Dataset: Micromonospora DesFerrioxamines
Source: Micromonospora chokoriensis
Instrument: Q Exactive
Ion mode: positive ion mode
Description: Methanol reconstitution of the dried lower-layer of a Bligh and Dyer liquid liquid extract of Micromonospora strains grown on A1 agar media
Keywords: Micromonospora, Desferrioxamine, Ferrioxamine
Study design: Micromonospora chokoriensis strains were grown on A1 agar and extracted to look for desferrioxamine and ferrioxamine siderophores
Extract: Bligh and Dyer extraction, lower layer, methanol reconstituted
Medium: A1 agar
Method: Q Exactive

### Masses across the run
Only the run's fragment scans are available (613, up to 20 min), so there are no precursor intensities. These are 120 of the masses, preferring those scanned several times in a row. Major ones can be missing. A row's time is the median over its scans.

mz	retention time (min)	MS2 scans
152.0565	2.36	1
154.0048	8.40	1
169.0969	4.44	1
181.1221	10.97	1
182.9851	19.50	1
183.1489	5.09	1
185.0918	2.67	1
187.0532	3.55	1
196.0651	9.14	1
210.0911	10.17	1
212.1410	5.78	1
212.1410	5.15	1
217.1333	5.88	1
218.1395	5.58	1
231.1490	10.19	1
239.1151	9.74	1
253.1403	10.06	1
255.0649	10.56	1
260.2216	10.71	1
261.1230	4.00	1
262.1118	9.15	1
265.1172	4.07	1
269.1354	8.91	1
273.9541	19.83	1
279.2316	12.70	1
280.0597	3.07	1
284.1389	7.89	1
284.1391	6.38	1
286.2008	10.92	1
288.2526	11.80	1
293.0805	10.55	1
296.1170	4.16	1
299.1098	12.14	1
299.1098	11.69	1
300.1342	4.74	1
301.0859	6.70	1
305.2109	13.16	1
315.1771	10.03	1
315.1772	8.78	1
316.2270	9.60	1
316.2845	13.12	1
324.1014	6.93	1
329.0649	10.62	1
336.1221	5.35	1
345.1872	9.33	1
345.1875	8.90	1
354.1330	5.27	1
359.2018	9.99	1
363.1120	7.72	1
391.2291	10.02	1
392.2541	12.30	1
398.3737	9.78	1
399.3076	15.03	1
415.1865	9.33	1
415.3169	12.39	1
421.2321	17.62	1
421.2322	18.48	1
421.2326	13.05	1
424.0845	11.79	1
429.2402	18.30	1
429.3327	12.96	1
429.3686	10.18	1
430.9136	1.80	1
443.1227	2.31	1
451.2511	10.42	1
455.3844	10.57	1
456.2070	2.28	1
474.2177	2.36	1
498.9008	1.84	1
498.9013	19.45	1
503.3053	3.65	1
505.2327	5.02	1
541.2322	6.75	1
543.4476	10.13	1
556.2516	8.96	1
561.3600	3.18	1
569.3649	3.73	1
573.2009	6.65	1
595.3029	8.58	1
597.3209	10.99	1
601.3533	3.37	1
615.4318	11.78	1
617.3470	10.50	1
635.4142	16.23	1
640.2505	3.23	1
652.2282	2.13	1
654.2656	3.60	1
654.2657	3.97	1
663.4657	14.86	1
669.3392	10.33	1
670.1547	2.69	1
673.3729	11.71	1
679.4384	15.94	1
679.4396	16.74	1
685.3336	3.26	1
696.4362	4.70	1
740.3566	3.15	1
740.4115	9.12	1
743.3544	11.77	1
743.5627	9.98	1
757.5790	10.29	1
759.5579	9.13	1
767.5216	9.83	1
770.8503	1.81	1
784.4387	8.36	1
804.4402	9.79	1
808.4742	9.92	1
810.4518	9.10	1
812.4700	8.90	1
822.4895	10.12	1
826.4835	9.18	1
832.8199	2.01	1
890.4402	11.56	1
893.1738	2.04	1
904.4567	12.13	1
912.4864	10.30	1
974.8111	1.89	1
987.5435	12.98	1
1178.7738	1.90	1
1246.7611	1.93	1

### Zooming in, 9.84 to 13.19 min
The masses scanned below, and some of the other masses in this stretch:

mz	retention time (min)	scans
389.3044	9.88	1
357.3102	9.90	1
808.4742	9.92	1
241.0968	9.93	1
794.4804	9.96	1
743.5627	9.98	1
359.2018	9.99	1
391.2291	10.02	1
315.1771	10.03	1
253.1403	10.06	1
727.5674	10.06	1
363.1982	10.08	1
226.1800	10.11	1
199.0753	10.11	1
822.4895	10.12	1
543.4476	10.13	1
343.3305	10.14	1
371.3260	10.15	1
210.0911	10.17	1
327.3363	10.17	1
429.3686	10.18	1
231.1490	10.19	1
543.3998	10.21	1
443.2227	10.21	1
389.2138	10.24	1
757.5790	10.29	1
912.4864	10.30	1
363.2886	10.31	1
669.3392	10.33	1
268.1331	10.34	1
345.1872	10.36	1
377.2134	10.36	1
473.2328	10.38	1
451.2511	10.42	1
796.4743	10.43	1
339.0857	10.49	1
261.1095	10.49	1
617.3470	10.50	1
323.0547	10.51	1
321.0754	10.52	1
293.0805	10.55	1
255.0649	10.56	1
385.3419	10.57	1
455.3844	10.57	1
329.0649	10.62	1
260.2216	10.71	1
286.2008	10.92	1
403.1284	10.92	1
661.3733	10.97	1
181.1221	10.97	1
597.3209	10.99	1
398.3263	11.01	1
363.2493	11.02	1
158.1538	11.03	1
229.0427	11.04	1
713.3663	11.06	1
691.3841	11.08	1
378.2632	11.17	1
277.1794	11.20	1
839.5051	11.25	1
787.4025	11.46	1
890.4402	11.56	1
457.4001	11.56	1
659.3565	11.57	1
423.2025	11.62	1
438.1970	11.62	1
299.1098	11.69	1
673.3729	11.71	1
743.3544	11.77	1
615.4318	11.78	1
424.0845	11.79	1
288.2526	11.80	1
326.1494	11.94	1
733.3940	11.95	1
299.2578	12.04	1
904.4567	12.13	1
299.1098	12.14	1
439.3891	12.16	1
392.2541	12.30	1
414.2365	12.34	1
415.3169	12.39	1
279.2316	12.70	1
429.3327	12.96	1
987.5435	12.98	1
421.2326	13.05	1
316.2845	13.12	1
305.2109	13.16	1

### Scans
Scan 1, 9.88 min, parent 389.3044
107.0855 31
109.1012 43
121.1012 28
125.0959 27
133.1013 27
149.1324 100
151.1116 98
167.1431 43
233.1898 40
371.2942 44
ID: Composition C25H41O3+; not identified further.
Peak formulas, by exact mass:
  107.0855 C8H11+
  109.1012 C8H13+
  121.1012 C9H13+
  125.0959 C8H13O+
  133.1013 C10H13+
  149.1324 C11H17+
  151.1116 C10H15O+
  167.1431 C11H19O+
  233.1898 C16H25O+
  371.2942 C25H39O2+

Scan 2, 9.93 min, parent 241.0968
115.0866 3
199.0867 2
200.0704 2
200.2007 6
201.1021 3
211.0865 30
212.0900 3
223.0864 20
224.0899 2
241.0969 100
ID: Likely formula C14H12N2O2 ([M+H]+, ion C14H13N2O2+).
Chance of each structure for C14H12N2O2 [M+H]+:
  3-hydroxy-1-(9H-pyrido[3,4-b]indol-1-yl)propan-1-one, O=C(CCO)c1nccc2c1[nH]c1ccccc12 (in silico) 21%
  not listed 79%
Peak formulas, by exact mass:
  199.0867 C12H11N2O+
  200.0704 C12H10NO2+
  211.0865 C13H11N2O+
  223.0864 C14H11N2O+
  241.0969 C14H13N2O2+ precursor

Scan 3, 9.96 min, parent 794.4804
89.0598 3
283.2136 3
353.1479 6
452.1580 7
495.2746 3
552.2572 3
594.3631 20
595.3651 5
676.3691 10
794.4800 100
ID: Fragments with one fitting formula: 89.0598 C4H9O2+.

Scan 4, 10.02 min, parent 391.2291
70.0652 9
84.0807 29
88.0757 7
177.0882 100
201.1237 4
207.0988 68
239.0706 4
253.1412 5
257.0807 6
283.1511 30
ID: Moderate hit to Hexa(methoxymethyl)melamine, COCN(COC)c1nc(N(COC)COC)nc(N(COC)COC)n1; C15H30N6O6 as [M+H]+. The formula is firmer than the structure. (Organic nitrogen compounds > Organonitrogen compounds).
Peak formulas, by exact mass:
  177.0882 C7H9N6+
  207.0988 C8H11N6O+

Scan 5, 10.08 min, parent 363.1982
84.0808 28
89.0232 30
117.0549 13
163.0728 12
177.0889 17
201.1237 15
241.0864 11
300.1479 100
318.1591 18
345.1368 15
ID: Fragments with one fitting formula: 117.0549 C5H9O3+, 89.0232 C3H5O3+, 84.0808 C5H10N+. Possible markers: 84.0808 (lysine or pipecolate immonium).

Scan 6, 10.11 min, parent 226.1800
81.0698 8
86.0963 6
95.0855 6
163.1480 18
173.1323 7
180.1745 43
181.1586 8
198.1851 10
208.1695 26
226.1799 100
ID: Composition C13H24NO2+; not identified further.
Peak formulas, by exact mass:
  81.0698 C6H9+
  86.0963 C5H12N+
  95.0855 C7H11+
  163.1480 C12H19+
  173.1323 C13H17+
  180.1745 C12H22N+
  181.1586 C12H21O+
  198.1851 C12H24NO+
  208.1695 C13H22NO+
  226.1799 C13H24NO2+ precursor

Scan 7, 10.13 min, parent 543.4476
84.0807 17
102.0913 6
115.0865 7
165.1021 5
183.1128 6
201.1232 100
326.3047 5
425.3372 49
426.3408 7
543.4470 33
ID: Likely formula C29H58N4O5 ([M+H]+, ion C29H59N4O5+). Class: Fatty Acyls.
Chance of each structure for C29H58N4O5 [M+H]+:
  CC(C)CCCCCCCCCCCC(=O)N(O)CCCCCNC(=O)CCC(=O)N(O)CCCCCN (in silico) 16%
  CCCCCCCCCCCCCCC(=O)N(O)CCCCCNC(=O)CCC(=O)N(O)CCCCCN (in silico) 3%
  not listed 81%
Peak formulas, by exact mass:
  84.0807 C5H10N+
  102.0913 C5H12NO+
  115.0865 C5H11N2O+
  165.1021 C9H13N2O+
  183.1128 C9H15N2O2+
  201.1232 C9H17N2O3+
  326.3047 C20H40NO2+
  425.3372 C24H45N2O4+
  543.4470 C29H59N4O5+ precursor

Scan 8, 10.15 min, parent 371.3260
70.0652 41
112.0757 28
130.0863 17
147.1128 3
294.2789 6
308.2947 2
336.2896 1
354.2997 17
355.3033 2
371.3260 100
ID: Composition C21H43N2O3+; not identified further.
Peak formulas, by exact mass:
  70.0652 C4H8N+
  112.0757 C6H10NO+
  130.0863 C6H12NO2+
  147.1128 C6H15N2O2+
  294.2789 C19H36NO+
  308.2947 C20H38NO+
  354.2997 C21H40NO3+
  371.3260 C21H43N2O3+ precursor

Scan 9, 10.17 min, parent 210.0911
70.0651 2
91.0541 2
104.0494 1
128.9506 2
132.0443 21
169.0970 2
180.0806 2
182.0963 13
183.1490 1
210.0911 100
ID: Likely formula C14H11NO ([M+H]+, ion C14H12NO+).
Peak formulas, by exact mass:
  91.0541 C7H7+
  104.0494 C7H6N+
  132.0443 C8H6NO+
  180.0806 C13H10N+
  182.0963 C13H12N+
  210.0911 C14H12NO+ precursor

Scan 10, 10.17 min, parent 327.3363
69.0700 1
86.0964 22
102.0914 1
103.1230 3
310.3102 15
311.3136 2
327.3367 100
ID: palmitoylputrescine, CCCCCCCCCCCCCCCC(=O)NCCCCN or a close isomer (C20H42N2O, [M+H]+). Class: Fatty Acyls.
Peak formulas, by exact mass:
  86.0964 C5H12N+
  103.1230 C5H15N2+
  310.3102 C20H40NO+
  327.3367 C20H43N2O+ precursor

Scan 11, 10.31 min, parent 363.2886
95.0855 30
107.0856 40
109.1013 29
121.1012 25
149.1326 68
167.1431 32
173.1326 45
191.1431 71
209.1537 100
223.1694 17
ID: Tentative composition C23H39O3+.
Peak formulas, by exact mass:
  95.0855 C7H11+
  107.0856 C8H11+
  109.1013 C8H13+
  121.1012 C9H13+
  149.1326 C11H17+
  167.1431 C11H19O+
  173.1326 C13H17+
  191.1431 C13H19O+
  209.1537 C13H21O2+
  223.1694 C14H23O2+

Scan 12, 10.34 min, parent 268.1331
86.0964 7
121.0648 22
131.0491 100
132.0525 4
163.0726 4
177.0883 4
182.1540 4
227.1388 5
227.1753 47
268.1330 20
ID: Composition C17H18NO2+; not identified further. Class: Cinnamic acids and derivatives.
Peak formulas, by exact mass:
  86.0964 C5H12N+
  121.0648 C8H9O+
  131.0491 C9H7O+
  268.1330 C17H18NO2+ precursor

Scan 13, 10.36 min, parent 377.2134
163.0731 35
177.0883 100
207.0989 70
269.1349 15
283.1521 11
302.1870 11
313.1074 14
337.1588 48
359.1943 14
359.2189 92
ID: [M+H]+ of C14H28N6O6; best candidate, uncertain: COCN(CO)c1nc(N(COC)COC)nc(N(COC)COC)n1.
Chance of each structure for C14H28N6O6 [M+H]+:
  COCN(CO)c1nc(N(COC)COC)nc(N(COC)COC)n1 70%
  not listed 30%
Peak formulas, by exact mass:
  163.0731 C6H7N6+
  177.0883 C7H9N6+
  207.0989 C8H11N6O+
  283.1521 C11H19N6O3+

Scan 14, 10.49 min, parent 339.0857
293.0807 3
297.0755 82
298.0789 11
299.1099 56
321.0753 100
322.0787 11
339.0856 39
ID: [M+H]+ of C19H14O6; a weak lead is Rabelomycin, CC1(O)CC(=O)c2c(cc(O)c3c2C(=O)c2cccc(O)c2C3=O)C1 or something close to it. Class: Angucyclines.
Chance of each structure for C19H14O6 [M+H]+:
  Rabelomycin, CC1(O)CC(=O)c2c(cc(O)c3c2C(=O)c2cccc(O)c2C3=O)C1 16%
  not listed 84%
Peak formulas, by exact mass:
  297.0755 C17H13O5+
  321.0753 C19H13O5+
  339.0856 C19H15O6+ precursor

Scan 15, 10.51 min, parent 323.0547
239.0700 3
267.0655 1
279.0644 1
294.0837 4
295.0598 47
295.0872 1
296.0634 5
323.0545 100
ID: Composition C18H11O6+; not identified further.
Chance of each structure for C18H10O6 [M+H]+:
  6-Deoxyversicolorin A, O=C1c2cccc(O)c2C(=O)c2c1cc1c(c2O)C2C=COC2O1 10%
  5,7,12-trihydroxy-3H-tetracene-2,6,11-trione, O=C1C=c2c(O)c3c(c(O)c2=CC1)C(=O)c1c(O)cccc1C3=O 4%
  not listed 86%
Peak formulas, by exact mass:
  239.0700 C15H11O3+
  295.0598 C17H11O5+
  323.0545 C18H11O6+ precursor

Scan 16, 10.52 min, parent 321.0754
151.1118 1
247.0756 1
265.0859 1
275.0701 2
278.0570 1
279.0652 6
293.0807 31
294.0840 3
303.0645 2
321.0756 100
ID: Comes out with scan 14, and together they fit one molecule, C19H14O6, as [M+H]+ there and [M+H-H2O]+ here. That would make the ion C19H13O5+.
Peak formulas, by exact mass:
  265.0859 C17H13O3+
  275.0701 C18H11O3+
  279.0652 C17H11O4+
  293.0807 C18H13O4+
  303.0645 C19H11O4+
  321.0756 C19H13O5+ precursor

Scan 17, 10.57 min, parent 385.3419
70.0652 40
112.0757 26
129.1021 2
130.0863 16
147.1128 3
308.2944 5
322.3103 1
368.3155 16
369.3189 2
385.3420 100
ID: Composition C22H45N2O3+; not identified further.
Peak formulas, by exact mass:
  70.0652 C4H8N+
  112.0757 C6H10NO+
  130.0863 C6H12NO2+
  147.1128 C6H15N2O2+
  308.2944 C20H38NO+
  368.3155 C22H42NO3+
  385.3420 C22H45N2O3+ precursor

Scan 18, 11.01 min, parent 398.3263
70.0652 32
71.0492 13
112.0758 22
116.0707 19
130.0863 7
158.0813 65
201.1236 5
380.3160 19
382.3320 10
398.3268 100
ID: Tentative composition C23H44NO4+.
Peak formulas, by exact mass:
  70.0652 C4H8N+
  71.0492 C4H7O+
  112.0758 C6H10NO+
  116.0707 C5H10NO2+
  130.0863 C6H12NO2+
  158.0813 C7H12NO3+
  380.3160 C23H42NO3+
  398.3268 C23H44NO4+ precursor

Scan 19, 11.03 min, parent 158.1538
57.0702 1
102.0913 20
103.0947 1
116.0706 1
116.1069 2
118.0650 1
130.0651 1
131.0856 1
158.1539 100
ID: Likely formula C9H19NO ([M+H]+, ion C9H20NO+).
Peak formulas, by exact mass:
  57.0702 C4H9+
  102.0913 C5H12NO+
  116.1069 C6H14NO+
  158.1539 C9H20NO+ precursor

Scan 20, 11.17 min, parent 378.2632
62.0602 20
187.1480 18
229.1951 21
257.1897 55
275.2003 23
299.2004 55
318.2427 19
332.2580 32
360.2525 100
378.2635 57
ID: Composition C22H36NO4+; not identified further.
Peak formulas, by exact mass:
  62.0602 C2H8NO+
  187.1480 C14H19+
  229.1951 C17H25+
  257.1897 C18H25O+
  275.2003 C18H27O2+
  299.2004 C20H27O2+
  318.2427 C20H32NO2+
  332.2580 C21H34NO2+
  360.2525 C22H34NO3+
  378.2635 C22H36NO4+ precursor

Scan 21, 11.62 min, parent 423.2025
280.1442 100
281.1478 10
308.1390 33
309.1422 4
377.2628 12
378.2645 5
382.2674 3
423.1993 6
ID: Likely formula C23H26N4O4 ([M+H]+, ion C23H27N4O4+). Class: Carboxylic acids and derivatives.
Chance of each structure for C23H26N4O4 [M+H]+:
  CCC(C)C(NC(=O)c1cc2c(cn1)[nH]c1ccccc12)C(=O)N1CCCC1C(=O)O 18%
  CC(C)CC(NC(=O)c1cc2c(cn1)[nH]c1ccccc12)C(=O)N1CCCC1C(=O)O 15%
  not listed 67%
Peak formulas, by exact mass:
  280.1442 C17H18N3O+
  308.1390 C18H18N3O2+
  423.1993 C23H27N4O4+ precursor

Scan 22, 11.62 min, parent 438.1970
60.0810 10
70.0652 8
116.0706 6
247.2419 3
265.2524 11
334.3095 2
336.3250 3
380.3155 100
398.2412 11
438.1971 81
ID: Fragments with one fitting formula: 116.0706 C5H10NO2+, 70.0652 C4H8N+, 60.0810 C3H10N+.

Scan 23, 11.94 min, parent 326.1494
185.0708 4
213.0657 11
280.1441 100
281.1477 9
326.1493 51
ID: Likely formula C18H19N3O3 ([M+H]+, ion C18H20N3O3+).
Chance of each structure for C18H19N3O3 [M+H]+:
  CC(C)CC(NC(=O)c1cc2c(cn1)[nH]c1ccccc12)C(=O)O 9%
  CCC(C)C(NC(=O)c1cc2c(cn1)[nH]c1ccccc12)C(=O)O 5%
  not listed 86%
Peak formulas, by exact mass:
  213.0657 C12H9N2O2+
  280.1441 C17H18N3O+
  326.1493 C18H20N3O3+ precursor

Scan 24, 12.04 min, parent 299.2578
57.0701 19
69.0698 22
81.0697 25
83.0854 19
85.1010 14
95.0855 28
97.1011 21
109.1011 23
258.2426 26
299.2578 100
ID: Composition C18H35O3+; not identified further.
Peak formulas, by exact mass:
  57.0701 C4H9+
  69.0698 C5H9+
  81.0697 C6H9+
  83.0854 C6H11+
  85.1010 C6H13+
  95.0855 C7H11+
  97.1011 C7H13+
  109.1011 C8H13+
  299.2578 C18H35O3+ precursor

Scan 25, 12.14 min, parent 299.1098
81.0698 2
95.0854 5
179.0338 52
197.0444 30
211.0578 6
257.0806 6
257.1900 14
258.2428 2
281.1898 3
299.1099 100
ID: [M+Na]+ of C12H20O7; best candidate, uncertain: Triethyl citrate, CCOC(=O)CC(O)(CC(=O)OCC)C(=O)OCC.
Chance of each structure for C12H20O7 [M+Na]+:
  Triethyl citrate, CCOC(=O)CC(O)(CC(=O)OCC)C(=O)OCC 58%
  not listed 42%
Peak formulas, by exact mass:
  95.0854 C7H11+
  179.0338 C9H7O4+
  197.0444 C9H9O5+
  211.0578 C8H12NaO5+
  299.1099 C12H20NaO7+ precursor

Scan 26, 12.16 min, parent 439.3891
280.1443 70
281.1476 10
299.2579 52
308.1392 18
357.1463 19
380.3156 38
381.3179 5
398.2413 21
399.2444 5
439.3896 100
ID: Losses from the precursor: C3H9N to 380.3156.

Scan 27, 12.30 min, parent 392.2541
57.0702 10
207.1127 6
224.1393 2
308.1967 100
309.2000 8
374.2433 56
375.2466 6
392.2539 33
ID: Likely formula C21H33N3O4 ([M+H]+, ion C21H34N3O4+).
Chance of each structure for C21H33N3O4 [M+H]+:
  CC(C)(C)C(=O)Nc1cc(NC(=O)C(C)(C)C)c(O)c(NC(=O)C(C)(C)C)c1 (in silico) 19%
  not listed 81%
Peak formulas, by exact mass:
  57.0702 C4H9+
  207.1127 C11H15N2O2+
  308.1967 C16H26N3O3+
  374.2433 C21H32N3O3+
  392.2539 C21H34N3O4+ precursor

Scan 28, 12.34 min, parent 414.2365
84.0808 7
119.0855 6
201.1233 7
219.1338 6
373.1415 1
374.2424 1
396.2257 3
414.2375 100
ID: Elutes with scan 27, and the two masses fit one molecule, C21H33N3O4, as [M+H]+ there and [M+Na]+ here. That would make the ion C21H33N3NaO4+.
Peak formulas, by exact mass:
  84.0808 C5H10N+
  119.0855 C9H11+
  201.1233 C9H17N2O3+
  219.1338 C9H19N2O4+
  396.2257 C21H31N3NaO3+
  414.2375 C21H33N3NaO4+ precursor

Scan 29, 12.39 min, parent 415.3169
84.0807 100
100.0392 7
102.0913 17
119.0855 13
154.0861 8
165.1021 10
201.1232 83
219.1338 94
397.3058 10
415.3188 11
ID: Tentative composition C22H43N2O5+.
Peak formulas, by exact mass:
  84.0807 C5H10N+
  100.0392 C4H6NO2+
  102.0913 C5H12NO+
  119.0855 C9H11+
  154.0861 C8H12NO2+
  165.1021 C9H13N2O+
  201.1232 C9H17N2O3+
  219.1338 C9H19N2O4+
  397.3058 C22H41N2O4+
  415.3188 C22H43N2O5+ precursor

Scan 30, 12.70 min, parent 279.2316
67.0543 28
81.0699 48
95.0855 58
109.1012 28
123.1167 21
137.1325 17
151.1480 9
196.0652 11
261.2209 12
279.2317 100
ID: Composition C18H31O2+; not identified further. Class: Fatty Acyls.
Peak formulas, by exact mass:
  67.0543 C5H7+
  81.0699 C6H9+
  95.0855 C7H11+
  109.1012 C8H13+
  123.1167 C9H15+
  137.1325 C10H17+
  151.1480 C11H19+
  261.2209 C18H29O+
  279.2317 C18H31O2+ precursor

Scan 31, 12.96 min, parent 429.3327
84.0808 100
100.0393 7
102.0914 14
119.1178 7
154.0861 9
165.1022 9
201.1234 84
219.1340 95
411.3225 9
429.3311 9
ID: Candidate ion formulas, none certain: C23H45N2O5+, score 0.80. Top candidate: [M+H]+ of C23H44N2O5. Under C23H45N2O5+: peaks explained: 411.3225 C23H43N2O4+, 219.1340 C9H19N2O4+, 201.1234 C9H17N2O3+, 165.1022 C9H13N2O+, 154.0861 C8H12NO2+, 119.1178 C5H15N2O+, 102.0914 C5H12NO+, 100.0393 C4H6NO2+, 84.0808 C5H10N+.

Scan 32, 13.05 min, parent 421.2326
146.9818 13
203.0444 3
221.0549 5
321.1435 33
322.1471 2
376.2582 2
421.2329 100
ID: Likely formula C18H39O7P ([M+Na]+, ion C18H39NaO7P+). Class: Organic phosphoric acids and derivatives.
Chance of each structure for C18H39O7P [M+Na]+:
  Tri(butoxyethyl)phosphate, CCCCOCCOP(=O)(OCCOCCCC)OCCOCCCC 10%
  not listed 90%
Peak formulas, by exact mass:
  146.9818 C2H5NaO4P+
  203.0444 C6H13NaO4P+
  221.0549 C6H15NaO5P+
  321.1435 C12H27NaO6P+
  421.2329 C18H39NaO7P+ precursor

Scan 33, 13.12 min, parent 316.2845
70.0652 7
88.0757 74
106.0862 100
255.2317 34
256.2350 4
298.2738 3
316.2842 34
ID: [M+H]+ of C18H37NO3; a weak lead is N,N-bis(2-hydroxyethyl)tetradecanamide, CCCCCCCCCCCCCC(=O)N(CCO)CCO or something close to it. Class: Fatty Acyls.
Peak formulas, by exact mass:
  70.0652 C4H8N+
  88.0757 C4H10NO+
  106.0862 C4H12NO2+
  255.2317 C16H31O2+
  316.2842 C18H38NO3+ precursor

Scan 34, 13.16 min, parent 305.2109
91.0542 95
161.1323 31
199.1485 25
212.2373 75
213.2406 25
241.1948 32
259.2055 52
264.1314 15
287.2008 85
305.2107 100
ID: Composition C19H29O3+; not identified further.
Peak formulas, by exact mass:
  91.0542 C7H7+
  161.1323 C12H17+
  199.1485 C15H19+
  241.1948 C18H25+
  259.2055 C18H27O+
  287.2008 C19H27O2+
  305.2107 C19H29O3+ precursor

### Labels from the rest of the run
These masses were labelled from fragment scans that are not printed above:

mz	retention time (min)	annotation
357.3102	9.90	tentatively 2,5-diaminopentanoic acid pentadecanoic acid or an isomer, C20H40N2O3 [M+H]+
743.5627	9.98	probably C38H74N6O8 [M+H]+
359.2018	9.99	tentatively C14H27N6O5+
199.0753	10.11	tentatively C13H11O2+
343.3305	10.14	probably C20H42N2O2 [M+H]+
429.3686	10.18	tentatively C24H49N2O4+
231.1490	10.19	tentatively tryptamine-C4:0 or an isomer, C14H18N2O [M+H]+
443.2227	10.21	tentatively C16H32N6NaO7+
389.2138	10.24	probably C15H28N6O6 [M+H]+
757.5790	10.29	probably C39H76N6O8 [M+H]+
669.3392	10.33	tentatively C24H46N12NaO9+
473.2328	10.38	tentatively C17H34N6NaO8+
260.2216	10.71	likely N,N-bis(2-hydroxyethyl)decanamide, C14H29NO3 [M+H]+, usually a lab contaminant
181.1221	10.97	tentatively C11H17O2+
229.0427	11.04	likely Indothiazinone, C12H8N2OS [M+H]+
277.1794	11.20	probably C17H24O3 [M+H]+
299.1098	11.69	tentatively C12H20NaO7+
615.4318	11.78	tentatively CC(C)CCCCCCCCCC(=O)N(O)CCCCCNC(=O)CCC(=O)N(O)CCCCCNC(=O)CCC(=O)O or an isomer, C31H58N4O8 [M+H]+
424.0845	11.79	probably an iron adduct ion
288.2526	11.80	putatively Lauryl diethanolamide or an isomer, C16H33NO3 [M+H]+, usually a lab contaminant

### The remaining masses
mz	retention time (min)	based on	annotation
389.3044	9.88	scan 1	C25H41O3+
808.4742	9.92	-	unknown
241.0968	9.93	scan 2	probably C14H12N2O2 [M+H]+
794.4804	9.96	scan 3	unknown
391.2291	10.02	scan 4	tentatively Hexa(methoxymethyl)melamine or an isomer, C15H30N6O6 [M+H]+, usually a lab contaminant
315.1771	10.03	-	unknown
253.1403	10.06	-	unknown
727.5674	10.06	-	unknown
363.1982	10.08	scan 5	unknown
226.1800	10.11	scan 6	C13H24NO2+
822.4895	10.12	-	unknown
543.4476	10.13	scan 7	probably C29H58N4O5 [M+H]+
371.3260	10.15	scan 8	C21H43N2O3+
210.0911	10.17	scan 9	probably C14H11NO [M+H]+
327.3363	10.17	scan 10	palmitoylputrescine or an isomer, C20H42N2O [M+H]+
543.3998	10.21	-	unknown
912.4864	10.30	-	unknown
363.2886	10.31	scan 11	tentatively C23H39O3+
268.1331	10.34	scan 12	C17H18NO2+
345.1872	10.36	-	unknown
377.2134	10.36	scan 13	tentatively COCN(CO)c1nc(N(COC)COC)nc(N(COC)COC)n1, C14H28N6O6 [M+H]+, usually a lab contaminant
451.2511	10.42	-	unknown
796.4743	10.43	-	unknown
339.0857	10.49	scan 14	tentatively Rabelomycin or an isomer, C19H14O6 [M+H]+
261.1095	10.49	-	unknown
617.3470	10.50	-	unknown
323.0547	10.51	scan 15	C18H11O6+
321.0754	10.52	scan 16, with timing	probably [M+H-H2O]+ of the molecule that gives 339.0857 (tentatively Rabelomycin or an isomer)
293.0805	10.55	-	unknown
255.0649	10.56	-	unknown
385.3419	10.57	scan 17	C22H45N2O3+
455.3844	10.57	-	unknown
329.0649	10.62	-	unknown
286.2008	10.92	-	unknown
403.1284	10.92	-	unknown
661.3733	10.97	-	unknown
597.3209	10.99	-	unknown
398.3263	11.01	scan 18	tentatively C23H44NO4+
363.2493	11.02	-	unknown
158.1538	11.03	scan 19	probably C9H19NO [M+H]+
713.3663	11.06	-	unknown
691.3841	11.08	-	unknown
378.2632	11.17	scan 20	C22H36NO4+
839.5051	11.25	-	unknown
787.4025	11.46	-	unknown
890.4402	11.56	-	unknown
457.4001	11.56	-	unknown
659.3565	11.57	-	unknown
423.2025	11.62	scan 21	probably C23H26N4O4 [M+H]+
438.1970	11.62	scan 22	unknown
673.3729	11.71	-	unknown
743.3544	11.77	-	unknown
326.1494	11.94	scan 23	probably C18H19N3O3 [M+H]+
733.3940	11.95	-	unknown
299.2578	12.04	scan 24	C18H35O3+
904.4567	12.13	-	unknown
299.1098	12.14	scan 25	tentatively Triethyl citrate, C12H20O7 [M+Na]+, usually a lab contaminant
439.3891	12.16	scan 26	unknown
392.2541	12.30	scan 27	probably C21H33N3O4 [M+H]+
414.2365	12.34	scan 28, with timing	probably [M+Na]+ of the molecule that gives 392.2541 (C21H33N3O4)
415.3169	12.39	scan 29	tentatively C22H43N2O5+
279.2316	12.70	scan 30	C18H31O2+
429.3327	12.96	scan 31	unknown
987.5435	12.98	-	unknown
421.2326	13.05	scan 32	probably C18H39O7P [M+Na]+
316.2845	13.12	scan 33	tentatively N,N-bis(2-hydroxyethyl)tetradecanamide or an isomer, C18H37NO3 [M+H]+, usually a lab contaminant
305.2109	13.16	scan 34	C19H29O3+

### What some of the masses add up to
- At 10.49 min, 2 masses probably come from one molecule, tentatively Rabelomycin or an isomer (C19H14O6): 339.0857 [M+H]+ and 321.0754 [M+H-H2O]+.
- At 12.30 min, 2 masses probably come from one molecule, C21H33N3O4: 392.2541 [M+H]+ and 414.2365 [M+Na]+.